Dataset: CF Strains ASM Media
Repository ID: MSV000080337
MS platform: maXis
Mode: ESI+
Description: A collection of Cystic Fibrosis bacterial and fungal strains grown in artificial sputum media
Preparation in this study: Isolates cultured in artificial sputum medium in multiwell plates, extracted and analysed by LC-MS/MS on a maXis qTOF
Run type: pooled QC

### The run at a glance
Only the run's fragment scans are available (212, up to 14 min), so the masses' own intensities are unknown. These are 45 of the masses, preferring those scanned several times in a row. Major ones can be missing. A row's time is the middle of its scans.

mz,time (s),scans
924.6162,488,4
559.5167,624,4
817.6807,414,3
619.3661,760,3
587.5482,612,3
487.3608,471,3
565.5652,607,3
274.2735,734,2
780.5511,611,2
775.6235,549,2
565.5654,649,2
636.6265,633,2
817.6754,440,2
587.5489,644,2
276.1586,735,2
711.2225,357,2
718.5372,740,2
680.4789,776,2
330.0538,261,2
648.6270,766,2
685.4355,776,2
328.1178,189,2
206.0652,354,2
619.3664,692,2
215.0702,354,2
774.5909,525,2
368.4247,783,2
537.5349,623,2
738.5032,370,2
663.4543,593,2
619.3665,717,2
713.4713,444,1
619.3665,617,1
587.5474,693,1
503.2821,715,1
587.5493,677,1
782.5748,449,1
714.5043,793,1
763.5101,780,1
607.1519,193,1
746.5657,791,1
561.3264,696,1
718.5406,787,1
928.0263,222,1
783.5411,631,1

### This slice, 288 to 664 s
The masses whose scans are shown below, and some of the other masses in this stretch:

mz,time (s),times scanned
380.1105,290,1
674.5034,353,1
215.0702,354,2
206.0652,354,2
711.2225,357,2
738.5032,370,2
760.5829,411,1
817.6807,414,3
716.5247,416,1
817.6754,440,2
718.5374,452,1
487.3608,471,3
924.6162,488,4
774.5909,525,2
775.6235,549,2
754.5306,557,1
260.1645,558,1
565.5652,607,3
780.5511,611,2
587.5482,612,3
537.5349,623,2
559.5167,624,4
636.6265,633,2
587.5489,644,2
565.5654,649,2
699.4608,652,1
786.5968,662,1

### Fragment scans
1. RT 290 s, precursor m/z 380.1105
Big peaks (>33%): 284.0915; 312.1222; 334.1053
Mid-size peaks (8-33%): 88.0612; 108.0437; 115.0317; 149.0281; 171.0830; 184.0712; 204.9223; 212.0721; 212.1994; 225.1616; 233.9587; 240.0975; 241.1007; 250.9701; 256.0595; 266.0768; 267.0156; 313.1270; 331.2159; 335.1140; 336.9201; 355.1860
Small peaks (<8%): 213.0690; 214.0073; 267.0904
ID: Neutral losses: CH2O2 to 334.1053. Formula candidates: C17H22N3O3S2+ 0.82. If right, neutral C17H21N3O3S2, [M+H]+. If C17H22N3O3S2+: fragments: 334.1053 C16H20N3OS2+, 267.0156 C12H11O3S2+, 241.1007 C11H17N2O2S+, 213.0690 C9H13N2O2S+, 212.0721 C13H10NO2+, 184.0712 C7H10N3O3+, 171.0830 C9H15OS+, 149.0281 C5H9O3S+, 115.0317 C4H7N2S+, 108.0437 C6H6NO+.

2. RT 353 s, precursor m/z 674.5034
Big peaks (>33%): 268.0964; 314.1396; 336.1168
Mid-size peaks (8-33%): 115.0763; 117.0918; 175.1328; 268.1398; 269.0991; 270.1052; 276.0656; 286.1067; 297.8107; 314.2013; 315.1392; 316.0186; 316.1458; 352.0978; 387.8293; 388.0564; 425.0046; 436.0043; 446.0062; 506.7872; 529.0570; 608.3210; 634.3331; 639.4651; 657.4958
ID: Neutral losses: H2O + NH3 to 639.4651. By mass alone: 117.0918 C6H13O2+, 115.0763 C6H11O2+.

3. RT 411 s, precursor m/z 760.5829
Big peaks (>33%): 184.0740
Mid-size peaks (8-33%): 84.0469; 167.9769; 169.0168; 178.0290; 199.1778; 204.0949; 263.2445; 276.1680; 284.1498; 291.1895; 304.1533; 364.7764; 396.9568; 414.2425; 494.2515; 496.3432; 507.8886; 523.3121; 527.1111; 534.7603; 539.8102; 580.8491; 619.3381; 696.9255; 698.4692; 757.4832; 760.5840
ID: [M+H]+ of PC 34:1, C42H82NO8P (rule-based lipid annotation).
Assigned peaks: 184.0740 = C5H15NO4P+; 284.1498 = C14H22NO5+; 496.3432 = C24H51NO7P+

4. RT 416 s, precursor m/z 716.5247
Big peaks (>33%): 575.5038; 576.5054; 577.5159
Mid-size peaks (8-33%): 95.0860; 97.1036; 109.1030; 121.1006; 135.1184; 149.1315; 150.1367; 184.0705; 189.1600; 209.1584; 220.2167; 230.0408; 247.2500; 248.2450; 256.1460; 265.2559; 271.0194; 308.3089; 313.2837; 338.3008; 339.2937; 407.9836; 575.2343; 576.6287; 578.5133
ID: Ion formula C39H75NO8P+; adduct and structure open. Confidence 0.99.
Assigned peaks: 95.0860 = C7H11+; 121.1006 = C9H13+; 149.1315 = C11H17+; 230.0408 = C5H13NO7P+; 575.5038 = C37H67O4+ (loss of C2H8NO4P); 578.5133 = C36H68NO4+ (loss of C3H7O4P)

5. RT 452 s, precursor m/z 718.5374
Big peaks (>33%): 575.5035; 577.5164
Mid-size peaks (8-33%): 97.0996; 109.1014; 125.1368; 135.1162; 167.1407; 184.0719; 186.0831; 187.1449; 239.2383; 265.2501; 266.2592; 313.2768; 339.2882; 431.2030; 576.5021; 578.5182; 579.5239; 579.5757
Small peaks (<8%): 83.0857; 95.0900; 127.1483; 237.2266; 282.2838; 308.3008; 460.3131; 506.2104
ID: Ion formula C39H77NO8P+; adduct and structure open. Confidence 0.99.
Assigned peaks: 83.0857 = C6H11+; 109.1014 = C8H13+; 127.1483 = C9H19+; 135.1162 = C10H15+; 184.0719 = C5H15NO4P+; 239.2383 = C16H31O+; 339.2882 = C21H39O3+; 575.5035 = C37H67O4+; 576.5021 = C36H66NO4+; 577.5164 = C37H69O4+ (loss of C2H8NO4P); 579.5757 = C38H75O3+ (loss of CH2NO5P)

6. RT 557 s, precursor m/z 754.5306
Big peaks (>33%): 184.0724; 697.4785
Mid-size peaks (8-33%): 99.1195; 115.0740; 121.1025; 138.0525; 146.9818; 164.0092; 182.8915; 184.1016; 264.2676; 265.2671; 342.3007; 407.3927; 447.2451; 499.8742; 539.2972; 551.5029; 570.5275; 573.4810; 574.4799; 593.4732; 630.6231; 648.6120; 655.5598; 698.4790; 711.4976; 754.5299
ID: Ion formula probably C40H78NNaO8P+. Another ion of the same compound would help confirm this. Confidence 0.64.
Assigned peaks: 115.0740 = C6H11O2+; 121.1025 = C9H13+; 138.0525 = C5H9NNaO2+; 146.9818 = C2H5NaO4P+; 164.0092 = C2H8NNaO4P+; 342.3007 = C20H40NO3+; 447.2451 = C20H41NaO7P+; 570.5275 = C38H68NO2+; 697.4785 = C37H71NaO8P+ (loss of C3H7N); 711.4976 = C38H73NaO8P+ (loss of C2H5N); 754.5299 = C40H78NNaO8P+ precursor

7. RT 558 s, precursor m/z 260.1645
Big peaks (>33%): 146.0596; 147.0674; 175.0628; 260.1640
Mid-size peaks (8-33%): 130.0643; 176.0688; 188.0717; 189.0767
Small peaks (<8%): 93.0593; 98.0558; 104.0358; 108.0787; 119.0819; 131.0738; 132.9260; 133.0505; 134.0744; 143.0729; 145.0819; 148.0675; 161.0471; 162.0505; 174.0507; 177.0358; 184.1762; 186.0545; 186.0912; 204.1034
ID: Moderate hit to 2-heptyl-3-hydroxy-4(1H)-Quinolone, CCCCCCCc1[nH]c2ccccc2c(=O)c1O; C16H21NO2 as [M+H]+. The formula is firmer than the structure.
Assigned peaks: 130.0643 = C9H8N+ (loss of C7H14O2); 146.0596 = C9H8NO+ (loss of C7H14O); 188.0717 = C11H10NO2+ (loss of C5H12); 260.1640 = C16H22NO2+ precursor

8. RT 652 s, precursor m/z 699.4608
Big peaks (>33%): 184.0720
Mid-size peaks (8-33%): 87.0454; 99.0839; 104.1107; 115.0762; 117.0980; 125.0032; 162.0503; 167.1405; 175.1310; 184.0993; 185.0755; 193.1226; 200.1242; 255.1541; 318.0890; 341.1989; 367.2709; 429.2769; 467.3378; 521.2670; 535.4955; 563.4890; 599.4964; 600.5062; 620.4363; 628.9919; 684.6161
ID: By mass alone: 115.0762 C6H11O2+, 87.0454 C4H7O2+.

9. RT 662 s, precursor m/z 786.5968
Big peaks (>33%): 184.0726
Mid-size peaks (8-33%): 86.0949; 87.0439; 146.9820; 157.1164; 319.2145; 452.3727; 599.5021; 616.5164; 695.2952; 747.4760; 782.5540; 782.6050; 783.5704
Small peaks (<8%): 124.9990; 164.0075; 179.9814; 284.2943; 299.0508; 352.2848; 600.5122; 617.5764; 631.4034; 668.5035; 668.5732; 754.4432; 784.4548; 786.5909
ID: Ion formula C44H85NO8P+; adduct and structure open. Confidence 0.99. Likely class: Glycerophospholipids.
Assigned peaks: 87.0439 = C4H7O2+; 124.9990 = C2H6O4P+; 184.0726 = C5H15NO4P+; 284.2943 = C18H38NO+; 352.2848 = C21H38NO3+; 452.3727 = C27H50NO4+; 600.5122 = C35H71NO4P+ (loss of C9H14O4); 668.5035 = C38H71NO6P+ (loss of C6H14O2); 668.5732 = C40H79NO4P+ (loss of C4H6O4)

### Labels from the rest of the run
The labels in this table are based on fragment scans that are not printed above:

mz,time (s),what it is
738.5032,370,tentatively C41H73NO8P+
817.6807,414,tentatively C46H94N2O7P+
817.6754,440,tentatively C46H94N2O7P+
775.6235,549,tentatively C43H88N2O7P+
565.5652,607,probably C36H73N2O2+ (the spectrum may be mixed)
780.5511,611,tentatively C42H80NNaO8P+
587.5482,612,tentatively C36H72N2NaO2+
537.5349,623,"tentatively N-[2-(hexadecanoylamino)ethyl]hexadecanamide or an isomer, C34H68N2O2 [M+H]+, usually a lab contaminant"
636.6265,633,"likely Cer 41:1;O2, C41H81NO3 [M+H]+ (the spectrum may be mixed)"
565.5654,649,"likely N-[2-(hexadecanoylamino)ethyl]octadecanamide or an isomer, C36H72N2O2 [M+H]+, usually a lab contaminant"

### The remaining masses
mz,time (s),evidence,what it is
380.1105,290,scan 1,no label
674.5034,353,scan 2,no label
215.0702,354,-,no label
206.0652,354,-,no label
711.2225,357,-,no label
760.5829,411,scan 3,"PC 34:1, C42H82NO8P [M+H]+"
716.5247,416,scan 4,C39H75NO8P+
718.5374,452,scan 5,C39H77NO8P+
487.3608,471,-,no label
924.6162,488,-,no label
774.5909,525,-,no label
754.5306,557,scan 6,tentatively C40H78NNaO8P+
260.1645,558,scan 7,"tentatively 2-heptyl-3-hydroxy-4(1H)-Quinolone or an isomer, C16H21NO2 [M+H]+"
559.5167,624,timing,"probably [M+Na]+ of the molecule that gives 537.5349 (tentatively N-[2-(hexadecanoylamino)ethyl]hexadecanamide or an isomer), usually a lab contaminant"
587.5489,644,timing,"probably [M+Na]+ of the molecule that gives 565.5654 (likely N-[2-(hexadecanoylamino)ethyl]octadecanamide or an isomer), usually a lab contaminant"
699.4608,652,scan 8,no label
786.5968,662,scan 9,C44H85NO8P+

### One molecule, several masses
- At 623 s, 2 masses probably come from one molecule, tentatively N-[2-(hexadecanoylamino)ethyl]hexadecanamide or an isomer (C34H68N2O2), usually a lab contaminant: 537.5349 [M+H]+ and 559.5167 [M+Na]+.
- At 649 s, 2 masses probably come from one molecule, likely N-[2-(hexadecanoylamino)ethyl]octadecanamide or an isomer (C36H72N2O2), usually a lab contaminant: 565.5654 [M+H]+ and 587.5489 [M+Na]+.